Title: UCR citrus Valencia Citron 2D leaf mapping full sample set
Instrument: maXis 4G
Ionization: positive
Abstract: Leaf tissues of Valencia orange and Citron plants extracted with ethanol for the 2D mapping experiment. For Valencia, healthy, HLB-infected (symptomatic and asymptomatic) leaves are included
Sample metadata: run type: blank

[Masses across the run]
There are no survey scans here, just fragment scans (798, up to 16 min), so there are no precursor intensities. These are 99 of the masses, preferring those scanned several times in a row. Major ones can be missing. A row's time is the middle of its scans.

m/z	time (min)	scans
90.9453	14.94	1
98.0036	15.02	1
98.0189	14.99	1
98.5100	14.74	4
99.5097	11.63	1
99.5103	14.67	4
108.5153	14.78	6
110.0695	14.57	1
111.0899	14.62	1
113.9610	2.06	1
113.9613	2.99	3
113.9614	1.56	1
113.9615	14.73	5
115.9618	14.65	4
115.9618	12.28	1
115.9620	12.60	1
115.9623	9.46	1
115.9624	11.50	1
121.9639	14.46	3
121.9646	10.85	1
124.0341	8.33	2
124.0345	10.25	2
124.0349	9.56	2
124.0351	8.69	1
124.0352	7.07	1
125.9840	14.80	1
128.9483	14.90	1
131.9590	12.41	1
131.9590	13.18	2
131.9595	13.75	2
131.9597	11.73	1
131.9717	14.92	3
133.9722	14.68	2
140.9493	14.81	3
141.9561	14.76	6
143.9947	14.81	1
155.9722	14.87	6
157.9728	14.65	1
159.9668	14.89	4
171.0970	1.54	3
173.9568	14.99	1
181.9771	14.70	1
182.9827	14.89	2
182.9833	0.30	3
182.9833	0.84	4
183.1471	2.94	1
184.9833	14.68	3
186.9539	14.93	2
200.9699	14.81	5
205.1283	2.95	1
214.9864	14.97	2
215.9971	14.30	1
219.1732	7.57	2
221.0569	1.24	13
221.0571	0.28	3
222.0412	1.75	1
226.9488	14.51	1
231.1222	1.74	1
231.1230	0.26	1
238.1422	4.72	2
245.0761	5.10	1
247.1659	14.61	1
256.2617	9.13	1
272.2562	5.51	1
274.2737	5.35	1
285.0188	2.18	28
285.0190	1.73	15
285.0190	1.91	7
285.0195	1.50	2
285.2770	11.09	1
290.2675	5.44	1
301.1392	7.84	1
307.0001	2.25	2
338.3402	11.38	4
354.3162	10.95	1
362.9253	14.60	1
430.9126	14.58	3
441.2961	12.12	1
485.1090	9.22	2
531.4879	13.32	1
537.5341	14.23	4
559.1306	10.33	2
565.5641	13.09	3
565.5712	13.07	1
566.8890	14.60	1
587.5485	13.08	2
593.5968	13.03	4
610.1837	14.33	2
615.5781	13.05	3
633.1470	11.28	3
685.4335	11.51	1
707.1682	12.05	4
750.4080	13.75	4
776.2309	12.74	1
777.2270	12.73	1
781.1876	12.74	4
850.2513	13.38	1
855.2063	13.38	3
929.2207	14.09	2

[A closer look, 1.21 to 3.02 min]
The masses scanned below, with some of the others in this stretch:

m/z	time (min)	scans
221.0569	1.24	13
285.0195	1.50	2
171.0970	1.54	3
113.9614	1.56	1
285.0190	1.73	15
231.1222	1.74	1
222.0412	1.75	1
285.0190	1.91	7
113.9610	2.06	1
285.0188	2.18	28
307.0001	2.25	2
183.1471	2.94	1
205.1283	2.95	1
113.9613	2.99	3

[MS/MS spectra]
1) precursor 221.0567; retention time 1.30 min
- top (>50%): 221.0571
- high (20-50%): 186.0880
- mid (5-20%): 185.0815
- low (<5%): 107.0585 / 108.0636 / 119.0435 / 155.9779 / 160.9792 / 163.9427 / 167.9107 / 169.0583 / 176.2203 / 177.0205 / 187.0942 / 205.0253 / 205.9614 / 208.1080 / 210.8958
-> C10H10ClN4+; most likely C10H9ClN4 as [M+H]+. No structure assigned. A better scan would help confirm this. (p = 0.86).
Chance of each structure for C10H9ClN4 [M+H]+:
- 4-N-(6-chloropyridazin-3-yl)benzene-1,4-diamine, Nc1ccc(Nc2ccc(Cl)nn2)cc1, p=0.23
- 4-N-(5-chloropyrimidin-2-yl)benzene-1,4-diamine, Nc1ccc(Nc2ncc(Cl)cn2)cc1, p=0.03
- Nc1ccc(Nc2nccc(Cl)n2)cc1 (in silico), p=0.03
- other, p=0.71
Assigned peaks:
- 221.0571 C10H10ClN4+ (precursor)
- 185.0815 C10H9N4+ (loss of HCl)

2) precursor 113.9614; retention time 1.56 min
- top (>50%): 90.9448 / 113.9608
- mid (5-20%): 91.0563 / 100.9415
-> Likely inorganic or metal-containing ion. A better scan would help confirm this. (p = 0.63)

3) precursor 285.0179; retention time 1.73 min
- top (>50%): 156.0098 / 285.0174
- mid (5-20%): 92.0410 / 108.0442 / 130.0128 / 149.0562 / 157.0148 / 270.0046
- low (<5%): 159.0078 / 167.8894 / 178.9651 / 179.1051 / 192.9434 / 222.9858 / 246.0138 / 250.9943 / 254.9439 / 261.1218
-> Ranked ion formulas (unconfirmed): C10H9N2O6S+ 0.47.

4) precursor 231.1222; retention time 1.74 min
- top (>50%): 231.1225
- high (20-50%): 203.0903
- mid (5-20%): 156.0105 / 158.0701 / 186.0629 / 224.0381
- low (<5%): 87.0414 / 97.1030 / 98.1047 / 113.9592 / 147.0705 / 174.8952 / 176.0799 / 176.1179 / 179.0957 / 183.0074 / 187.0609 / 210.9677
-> Ion formula probably C12H15N4O+. A better scan would help confirm this.

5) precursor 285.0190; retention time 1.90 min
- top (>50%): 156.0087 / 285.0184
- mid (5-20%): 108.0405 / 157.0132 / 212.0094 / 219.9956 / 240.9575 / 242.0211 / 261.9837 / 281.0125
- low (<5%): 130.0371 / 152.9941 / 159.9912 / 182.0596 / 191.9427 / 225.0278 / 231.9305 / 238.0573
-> Tentatively Sulfachloropyridazine, Nc1ccc(S(=O)(=O)Nc2ccc(Cl)nn2)cc1 (C10H9ClN4O2S, [M+H]+). (p = 0.57). Class: Benzene and substituted derivatives.
Chance of each structure for C10H9ClN4O2S [M+H]+:
- Sulfachloropyridazine, Nc1ccc(S(=O)(=O)Nc2ccc(Cl)nn2)cc1, p=0.57
- Sulfaclozine, Nc1ccc(S(=O)(=O)Nc2cncc(Cl)n2)cc1, p=0.22
- other, p=0.21
Assigned peaks:
- 285.0184 C10H10ClN4O2S+ (precursor)
- 159.9912 C4H3ClN3O2+ (loss of C6H7NS)

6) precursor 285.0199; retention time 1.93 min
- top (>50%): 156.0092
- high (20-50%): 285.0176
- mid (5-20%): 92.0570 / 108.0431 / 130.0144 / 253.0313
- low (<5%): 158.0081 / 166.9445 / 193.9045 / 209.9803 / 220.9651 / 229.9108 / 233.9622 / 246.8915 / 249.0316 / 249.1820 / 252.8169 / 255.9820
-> Tentatively Sulfaclozine, Nc1ccc(S(=O)(=O)Nc2cncc(Cl)n2)cc1 (C10H9ClN4O2S, [M+H]+). (p = 0.57). Class: Benzene and substituted derivatives.
Chance of each structure for C10H9ClN4O2S [M+H]+:
- Sulfaclozine, Nc1ccc(S(=O)(=O)Nc2cncc(Cl)n2)cc1, p=0.57
- Sulfachloropyridazine, Nc1ccc(S(=O)(=O)Nc2ccc(Cl)nn2)cc1, p=0.37
- other, p=0.06
Assigned peaks:
- 285.0176 C10H10ClN4O2S+ (precursor)
- 108.0431 C6H6NO+ (loss of C4H4ClN3OS)

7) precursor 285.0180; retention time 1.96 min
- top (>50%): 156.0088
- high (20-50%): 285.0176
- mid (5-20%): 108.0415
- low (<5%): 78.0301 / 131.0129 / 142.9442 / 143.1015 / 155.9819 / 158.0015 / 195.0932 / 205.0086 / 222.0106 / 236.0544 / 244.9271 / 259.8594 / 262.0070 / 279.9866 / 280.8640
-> Tentatively Sulfaclozine, Nc1ccc(S(=O)(=O)Nc2cncc(Cl)n2)cc1 (C10H9ClN4O2S, [M+H]+). (p = 0.53). Class: Benzene and substituted derivatives. A better scan would help confirm this.
Chance of each structure for C10H9ClN4O2S [M+H]+:
- Sulfaclozine, Nc1ccc(S(=O)(=O)Nc2cncc(Cl)n2)cc1, p=0.53
- Sulfachloropyridazine, Nc1ccc(S(=O)(=O)Nc2ccc(Cl)nn2)cc1, p=0.33
- other, p=0.14

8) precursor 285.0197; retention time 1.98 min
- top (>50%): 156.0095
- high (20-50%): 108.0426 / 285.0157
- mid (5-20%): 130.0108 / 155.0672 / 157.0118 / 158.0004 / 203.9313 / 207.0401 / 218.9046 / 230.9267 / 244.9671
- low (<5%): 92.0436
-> Tentatively Sulfachloropyridazine, Nc1ccc(S(=O)(=O)Nc2ccc(Cl)nn2)cc1 (C10H9ClN4O2S, [M+H]+). (p = 0.64).
Chance of each structure for C10H9ClN4O2S [M+H]+:
- Sulfachloropyridazine, Nc1ccc(S(=O)(=O)Nc2ccc(Cl)nn2)cc1, p=0.64
- other, p=0.36

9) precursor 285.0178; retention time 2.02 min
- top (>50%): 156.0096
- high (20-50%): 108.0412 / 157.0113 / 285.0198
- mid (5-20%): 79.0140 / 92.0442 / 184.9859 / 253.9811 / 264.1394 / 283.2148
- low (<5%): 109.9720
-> Tentatively Sulfachloropyridazine, Nc1ccc(S(=O)(=O)Nc2ccc(Cl)nn2)cc1 (C10H9ClN4O2S, [M+H]+). (p = 0.63).
Chance of each structure for C10H9ClN4O2S [M+H]+:
- Sulfachloropyridazine, Nc1ccc(S(=O)(=O)Nc2ccc(Cl)nn2)cc1, p=0.63
- other, p=0.37
Assigned peaks:
- 285.0198 C10H10ClN4O2S+ (precursor)
- 184.9859 C5H2ClN4O2+ (loss of C5H8S)

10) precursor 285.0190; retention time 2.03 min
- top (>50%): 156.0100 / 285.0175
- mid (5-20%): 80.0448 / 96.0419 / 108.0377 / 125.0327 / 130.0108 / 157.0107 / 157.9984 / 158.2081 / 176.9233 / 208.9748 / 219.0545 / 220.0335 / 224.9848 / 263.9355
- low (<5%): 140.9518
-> Tentatively Sulfachloropyridazine, Nc1ccc(S(=O)(=O)Nc2ccc(Cl)nn2)cc1 (C10H9ClN4O2S, [M+H]+). (p = 0.62).
Chance of each structure for C10H9ClN4O2S [M+H]+:
- Sulfachloropyridazine, Nc1ccc(S(=O)(=O)Nc2ccc(Cl)nn2)cc1, p=0.62
- other, p=0.38
Assigned peaks:
- 285.0175 C10H10ClN4O2S+ (precursor)
- 156.0100 C6H6NO2S+ (loss of C4H4ClN3)

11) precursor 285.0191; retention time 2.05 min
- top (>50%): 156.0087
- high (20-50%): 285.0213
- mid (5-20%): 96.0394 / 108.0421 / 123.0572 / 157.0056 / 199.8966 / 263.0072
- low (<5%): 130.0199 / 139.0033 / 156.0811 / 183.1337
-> [M+H]+ of C10H9ClN4O2S, probably Sulfachloropyridazine, Nc1ccc(S(=O)(=O)Nc2ccc(Cl)nn2)cc1. (p = 0.77). Class: Benzene and substituted derivatives.
Chance of each structure for C10H9ClN4O2S [M+H]+:
- Sulfachloropyridazine, Nc1ccc(S(=O)(=O)Nc2ccc(Cl)nn2)cc1, p=0.77
- Sulfaclozine, Nc1ccc(S(=O)(=O)Nc2cncc(Cl)n2)cc1, p=0.05
- other, p=0.18

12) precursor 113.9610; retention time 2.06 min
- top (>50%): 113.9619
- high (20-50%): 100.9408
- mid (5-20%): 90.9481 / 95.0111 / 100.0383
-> Likely inorganic or metal-containing ion. A better scan would help confirm this. (p = 0.64)

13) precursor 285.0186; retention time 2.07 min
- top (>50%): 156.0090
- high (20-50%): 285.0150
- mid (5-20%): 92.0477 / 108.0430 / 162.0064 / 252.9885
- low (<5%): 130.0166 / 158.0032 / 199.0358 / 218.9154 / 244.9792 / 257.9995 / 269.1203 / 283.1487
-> [M+H]+ of C10H9ClN4O2S, probably Sulfachloropyridazine, Nc1ccc(S(=O)(=O)Nc2ccc(Cl)nn2)cc1. (p = 0.89). Class: Benzene and substituted derivatives.
Chance of each structure for C10H9ClN4O2S [M+H]+:
- Sulfachloropyridazine, Nc1ccc(S(=O)(=O)Nc2ccc(Cl)nn2)cc1, p=0.89
- Sulfaclozine, Nc1ccc(S(=O)(=O)Nc2cncc(Cl)n2)cc1, p=0.04
- other, p=0.07
Assigned peaks:
- 162.0064 C4H5ClN3O2+ (loss of C6H5NS)

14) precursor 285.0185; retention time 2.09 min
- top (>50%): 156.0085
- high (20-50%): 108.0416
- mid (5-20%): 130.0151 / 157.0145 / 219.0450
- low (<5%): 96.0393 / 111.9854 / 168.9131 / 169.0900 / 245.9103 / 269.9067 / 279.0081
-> [M+H]+ of C10H9ClN4O2S, probably Sulfachloropyridazine, Nc1ccc(S(=O)(=O)Nc2ccc(Cl)nn2)cc1. (p = 0.88). Class: Benzene and substituted derivatives.
Chance of each structure for C10H9ClN4O2S [M+H]+:
- Sulfachloropyridazine, Nc1ccc(S(=O)(=O)Nc2ccc(Cl)nn2)cc1, p=0.88
- Sulfaclozine, Nc1ccc(S(=O)(=O)Nc2cncc(Cl)n2)cc1, p=0.04
- other, p=0.08
Assigned peaks:
- 130.0151 C4H5ClN3+ (*Nc1ccc(Cl)nn1)

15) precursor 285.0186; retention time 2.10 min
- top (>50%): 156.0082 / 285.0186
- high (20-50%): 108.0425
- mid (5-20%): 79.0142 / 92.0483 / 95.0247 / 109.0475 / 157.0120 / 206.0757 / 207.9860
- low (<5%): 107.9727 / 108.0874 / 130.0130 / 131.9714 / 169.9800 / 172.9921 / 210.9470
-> [M+H]+ of C10H9ClN4O2S, probably Sulfachloropyridazine, Nc1ccc(S(=O)(=O)Nc2ccc(Cl)nn2)cc1. (p = 0.89). Class: Benzene and substituted derivatives.
Chance of each structure for C10H9ClN4O2S [M+H]+:
- Sulfachloropyridazine, Nc1ccc(S(=O)(=O)Nc2ccc(Cl)nn2)cc1, p=0.89
- Sulfaclozine, Nc1ccc(S(=O)(=O)Nc2cncc(Cl)n2)cc1, p=0.04
- other, p=0.07
Assigned peaks:
- 285.0186 C10H10ClN4O2S+ (precursor)
- 172.9921 C6H6ClN2S+ (loss of C4H4N2O2)
- 92.0483 C6H6N+ (*c1ccc(N)cc1)

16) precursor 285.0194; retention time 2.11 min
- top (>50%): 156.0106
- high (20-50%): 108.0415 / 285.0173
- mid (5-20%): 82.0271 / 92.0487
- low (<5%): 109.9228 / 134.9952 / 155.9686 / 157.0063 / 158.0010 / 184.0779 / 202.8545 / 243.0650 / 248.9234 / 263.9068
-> [M+H]+ of C10H9ClN4O2S, probably Sulfachloropyridazine, Nc1ccc(S(=O)(=O)Nc2ccc(Cl)nn2)cc1. (p = 0.88). Class: Benzene and substituted derivatives.
Chance of each structure for C10H9ClN4O2S [M+H]+:
- Sulfachloropyridazine, Nc1ccc(S(=O)(=O)Nc2ccc(Cl)nn2)cc1, p=0.88
- Sulfaclozine, Nc1ccc(S(=O)(=O)Nc2cncc(Cl)n2)cc1, p=0.04
- other, p=0.08
Assigned peaks:
- 285.0173 C10H10ClN4O2S+ (precursor)
- 156.0106 C6H6NO2S+ (*S(=O)(=O)c1ccc(N)cc1)
- 92.0487 C6H6N+ (*c1ccc(N)cc1)

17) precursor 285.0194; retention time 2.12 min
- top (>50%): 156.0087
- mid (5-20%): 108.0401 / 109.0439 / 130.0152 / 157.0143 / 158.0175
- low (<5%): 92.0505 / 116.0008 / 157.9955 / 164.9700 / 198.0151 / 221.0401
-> [M+H]+ of C10H9ClN4O2S, probably Sulfachloropyridazine, Nc1ccc(S(=O)(=O)Nc2ccc(Cl)nn2)cc1. (p = 0.90). Class: Benzene and substituted derivatives.
Chance of each structure for C10H9ClN4O2S [M+H]+:
- Sulfachloropyridazine, Nc1ccc(S(=O)(=O)Nc2ccc(Cl)nn2)cc1, p=0.90
- Sulfaclozine, Nc1ccc(S(=O)(=O)Nc2cncc(Cl)n2)cc1, p=0.04
- other, p=0.06
Assigned peaks:
- 130.0152 C4H5ClN3+ (*Nc1ccc(Cl)nn1)
- 116.0008 C3H3ClN3+ (loss of C7H7NO2S)
- 92.0505 C6H6N+ (*c1ccc(N)cc1)

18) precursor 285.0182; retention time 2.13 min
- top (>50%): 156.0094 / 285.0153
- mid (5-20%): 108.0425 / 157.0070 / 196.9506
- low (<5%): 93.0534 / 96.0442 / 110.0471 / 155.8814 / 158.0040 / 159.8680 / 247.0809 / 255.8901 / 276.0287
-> Ranked ion formulas (unconfirmed): C10H9N2O6S+ 0.35.

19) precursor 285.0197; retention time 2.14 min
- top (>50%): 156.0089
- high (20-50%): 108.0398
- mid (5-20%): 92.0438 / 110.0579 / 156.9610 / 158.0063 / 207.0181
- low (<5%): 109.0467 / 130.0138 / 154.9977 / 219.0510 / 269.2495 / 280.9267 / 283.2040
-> [M+H]+ of C10H9ClN4O2S, probably Sulfachloropyridazine, Nc1ccc(S(=O)(=O)Nc2ccc(Cl)nn2)cc1. (p = 0.87). Class: Benzene and substituted derivatives.
Chance of each structure for C10H9ClN4O2S [M+H]+:
- Sulfachloropyridazine, Nc1ccc(S(=O)(=O)Nc2ccc(Cl)nn2)cc1, p=0.87
- Sulfaclozine, Nc1ccc(S(=O)(=O)Nc2cncc(Cl)n2)cc1, p=0.04
- other, p=0.09
Assigned peaks:
- 156.9610 C5H2ClN2S+ (loss of C5H8N2O2)

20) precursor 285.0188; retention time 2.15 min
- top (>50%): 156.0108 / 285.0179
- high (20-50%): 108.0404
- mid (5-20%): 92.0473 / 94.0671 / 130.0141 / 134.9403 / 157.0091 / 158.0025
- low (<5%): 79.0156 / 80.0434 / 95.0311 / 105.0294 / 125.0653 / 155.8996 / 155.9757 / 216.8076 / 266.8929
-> Tentatively Sulfaclozine, Nc1ccc(S(=O)(=O)Nc2cncc(Cl)n2)cc1 (C10H9ClN4O2S, [M+H]+). (p = 0.54). Class: Benzene and substituted derivatives. A better scan would help confirm this.
Chance of each structure for C10H9ClN4O2S [M+H]+:
- Sulfaclozine, Nc1ccc(S(=O)(=O)Nc2cncc(Cl)n2)cc1, p=0.54
- Sulfachloropyridazine, Nc1ccc(S(=O)(=O)Nc2ccc(Cl)nn2)cc1, p=0.29
- other, p=0.17
Assigned peaks:
- 285.0179 C10H10ClN4O2S+ (precursor)
- 158.0025 C4H4N3O2S+ (loss of C6H6ClN)
- 156.0108 C6H6NO2S+ (loss of C4H4ClN3)
- 134.9403 C2ClN2OS+ (loss of C8H10N2O)

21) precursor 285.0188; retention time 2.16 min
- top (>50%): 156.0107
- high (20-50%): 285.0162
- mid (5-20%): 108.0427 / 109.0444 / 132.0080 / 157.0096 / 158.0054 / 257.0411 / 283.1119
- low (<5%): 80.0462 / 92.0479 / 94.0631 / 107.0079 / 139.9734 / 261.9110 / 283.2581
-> [M+H]+ of C10H9ClN4O2S, probably Sulfachloropyridazine, Nc1ccc(S(=O)(=O)Nc2ccc(Cl)nn2)cc1. (p = 0.88). Class: Benzene and substituted derivatives.
Chance of each structure for C10H9ClN4O2S [M+H]+:
- Sulfachloropyridazine, Nc1ccc(S(=O)(=O)Nc2ccc(Cl)nn2)cc1, p=0.88
- Sulfaclozine, Nc1ccc(S(=O)(=O)Nc2cncc(Cl)n2)cc1, p=0.04
- other, p=0.08
Assigned peaks:
- 156.0107 C6H6NO2S+ (*S(=O)(=O)c1ccc(N)cc1)
- 92.0479 C6H6N+ (*c1ccc(N)cc1)

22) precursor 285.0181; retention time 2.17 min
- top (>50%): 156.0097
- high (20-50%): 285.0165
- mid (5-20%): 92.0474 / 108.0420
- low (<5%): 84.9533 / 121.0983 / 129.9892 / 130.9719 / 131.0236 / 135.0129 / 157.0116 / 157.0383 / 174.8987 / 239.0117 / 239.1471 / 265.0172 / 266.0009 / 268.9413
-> [M+H]+ of C10H9ClN4O2S, probably Sulfachloropyridazine, Nc1ccc(S(=O)(=O)Nc2ccc(Cl)nn2)cc1. (p = 0.73). Class: Benzene and substituted derivatives.
Chance of each structure for C10H9ClN4O2S [M+H]+:
- Sulfachloropyridazine, Nc1ccc(S(=O)(=O)Nc2ccc(Cl)nn2)cc1, p=0.73
- Sulfaclozine, Nc1ccc(S(=O)(=O)Nc2cncc(Cl)n2)cc1, p=0.09
- other, p=0.18

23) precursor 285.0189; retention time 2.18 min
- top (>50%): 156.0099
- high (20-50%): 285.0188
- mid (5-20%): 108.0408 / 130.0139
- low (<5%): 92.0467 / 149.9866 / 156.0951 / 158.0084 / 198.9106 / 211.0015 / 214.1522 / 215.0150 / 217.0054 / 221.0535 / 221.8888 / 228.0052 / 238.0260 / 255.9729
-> [M+H]+ of C10H9ClN4O2S: Sulfachloropyridazine, Nc1ccc(S(=O)(=O)Nc2ccc(Cl)nn2)cc1, or an isomer much like it. (p = 0.91). Class: Benzene and substituted derivatives. A better scan would help confirm this.
Chance of each structure for C10H9ClN4O2S [M+H]+:
- Sulfachloropyridazine, Nc1ccc(S(=O)(=O)Nc2ccc(Cl)nn2)cc1, p=0.30
- Sulfaclozine, Nc1ccc(S(=O)(=O)Nc2cncc(Cl)n2)cc1, p=0.15
- other, p=0.55

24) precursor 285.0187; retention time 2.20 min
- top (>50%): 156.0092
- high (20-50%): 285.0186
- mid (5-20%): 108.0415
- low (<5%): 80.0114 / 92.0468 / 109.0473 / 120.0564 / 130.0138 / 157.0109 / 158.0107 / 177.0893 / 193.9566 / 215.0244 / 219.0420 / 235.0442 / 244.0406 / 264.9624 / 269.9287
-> [M+H]+ of C10H9ClN4O2S, probably Sulfachloropyridazine, Nc1ccc(S(=O)(=O)Nc2ccc(Cl)nn2)cc1. (p = 0.89). Class: Benzene and substituted derivatives.
Chance of each structure for C10H9ClN4O2S [M+H]+:
- Sulfachloropyridazine, Nc1ccc(S(=O)(=O)Nc2ccc(Cl)nn2)cc1, p=0.89
- Sulfaclozine, Nc1ccc(S(=O)(=O)Nc2cncc(Cl)n2)cc1, p=0.04
- other, p=0.07

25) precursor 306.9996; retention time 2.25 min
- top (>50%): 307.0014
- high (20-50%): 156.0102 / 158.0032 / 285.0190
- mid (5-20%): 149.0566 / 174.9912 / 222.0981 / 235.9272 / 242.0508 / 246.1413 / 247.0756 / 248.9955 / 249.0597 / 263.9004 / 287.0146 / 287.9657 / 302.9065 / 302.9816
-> Comes out with scan 11, and together they fit one molecule, C10H9ClN4O2S, as [M+H]+ there and [M+Na]+ here. The ion is then C10H9ClN4NaO2S+.

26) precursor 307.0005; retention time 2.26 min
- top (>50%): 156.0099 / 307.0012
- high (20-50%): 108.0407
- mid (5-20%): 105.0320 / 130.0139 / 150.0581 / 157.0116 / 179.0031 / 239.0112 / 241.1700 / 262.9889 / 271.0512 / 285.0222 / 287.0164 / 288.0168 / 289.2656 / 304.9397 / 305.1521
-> This mass peaks at the same time as that of scan 11, and together they fit one molecule, C10H9ClN4O2S, as [M+H]+ there and [M+Na]+ here. [M+Na]+ of C10H9ClN4O2S, probably Sulfachloropyridazine, Nc1ccc(S(=O)(=O)Nc2ccc(Cl)nn2)cc1. (p = 0.74). Class: Benzene and substituted derivatives. This ion alone may not settle the call.
Assigned peaks:
- 307.0012 C10H9ClN4NaO2S+ (precursor)
- 108.0407 C4H7NNaO+ (loss of C6H2ClN3OS)

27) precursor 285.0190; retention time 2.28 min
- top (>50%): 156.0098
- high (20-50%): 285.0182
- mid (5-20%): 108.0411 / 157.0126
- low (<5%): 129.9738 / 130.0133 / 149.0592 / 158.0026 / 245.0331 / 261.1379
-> [M+H]+ of C10H9ClN4O2S, probably Sulfachloropyridazine, Nc1ccc(S(=O)(=O)Nc2ccc(Cl)nn2)cc1. (p = 0.89). Class: Benzene and substituted derivatives.
Chance of each structure for C10H9ClN4O2S [M+H]+:
- Sulfachloropyridazine, Nc1ccc(S(=O)(=O)Nc2ccc(Cl)nn2)cc1, p=0.89
- Sulfaclozine, Nc1ccc(S(=O)(=O)Nc2cncc(Cl)n2)cc1, p=0.04
- other, p=0.07

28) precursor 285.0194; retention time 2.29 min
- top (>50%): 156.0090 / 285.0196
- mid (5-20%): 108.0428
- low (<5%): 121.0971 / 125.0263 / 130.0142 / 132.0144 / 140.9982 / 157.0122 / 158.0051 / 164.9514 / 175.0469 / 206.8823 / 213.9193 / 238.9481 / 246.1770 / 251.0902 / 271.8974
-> Tentatively Sulfachloropyridazine, Nc1ccc(S(=O)(=O)Nc2ccc(Cl)nn2)cc1 (C10H9ClN4O2S, [M+H]+). (p = 0.63).
Chance of each structure for C10H9ClN4O2S [M+H]+:
- Sulfachloropyridazine, Nc1ccc(S(=O)(=O)Nc2ccc(Cl)nn2)cc1, p=0.63
- other, p=0.37

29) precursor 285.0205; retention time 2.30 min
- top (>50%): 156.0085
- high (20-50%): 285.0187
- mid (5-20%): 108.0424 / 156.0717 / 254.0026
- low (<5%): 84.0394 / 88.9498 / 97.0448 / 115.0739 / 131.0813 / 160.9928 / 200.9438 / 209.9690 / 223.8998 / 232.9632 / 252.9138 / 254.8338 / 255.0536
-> Tentatively Sulfachloropyridazine, Nc1ccc(S(=O)(=O)Nc2ccc(Cl)nn2)cc1 (C10H9ClN4O2S, [M+H]+). (p = 0.57). Class: Benzene and substituted derivatives.
Chance of each structure for C10H9ClN4O2S [M+H]+:
- Sulfachloropyridazine, Nc1ccc(S(=O)(=O)Nc2ccc(Cl)nn2)cc1, p=0.57
- Sulfaclozine, Nc1ccc(S(=O)(=O)Nc2cncc(Cl)n2)cc1, p=0.34
- sulfachlorpyrazine, Nc1ccc(S(=O)(=O)Nc2cnc(Cl)cn2)cc1, p=0.03
- other, p=0.06

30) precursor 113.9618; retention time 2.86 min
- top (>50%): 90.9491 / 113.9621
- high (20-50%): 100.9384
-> Likely inorganic or metal-containing ion. A better scan would help confirm this. (p = 0.66)

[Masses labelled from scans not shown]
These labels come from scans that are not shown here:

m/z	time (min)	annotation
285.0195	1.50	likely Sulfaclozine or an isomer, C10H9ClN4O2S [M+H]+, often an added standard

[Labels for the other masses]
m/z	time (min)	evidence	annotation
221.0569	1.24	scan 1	probably C10H9ClN4 [M+H]+
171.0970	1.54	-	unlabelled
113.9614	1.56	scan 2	probably an inorganic or metal-containing ion
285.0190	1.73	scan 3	unlabelled
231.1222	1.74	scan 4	tentatively C12H15N4O+
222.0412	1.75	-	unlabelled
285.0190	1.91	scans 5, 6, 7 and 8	tentatively Sulfachloropyridazine, C10H9ClN4O2S [M+H]+, often an added standard
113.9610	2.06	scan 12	probably an inorganic or metal-containing ion
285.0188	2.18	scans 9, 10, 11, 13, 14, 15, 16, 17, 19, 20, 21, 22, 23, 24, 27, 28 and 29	likely Sulfachloropyridazine, C10H9ClN4O2S [M+H]+, often an added standard
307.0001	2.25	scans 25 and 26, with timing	probably [M+Na]+ of the molecule that gives 285.0188 (likely Sulfachloropyridazine), often an added standard
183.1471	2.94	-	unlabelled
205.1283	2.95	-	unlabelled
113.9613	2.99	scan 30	probably an inorganic or metal-containing ion

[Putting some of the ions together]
- At 2.18 min, 2 masses probably come from one molecule, likely Sulfachloropyridazine (C10H9ClN4O2S), often an added standard: 285.0188 [M+H]+ and 307.0001 [M+Na]+.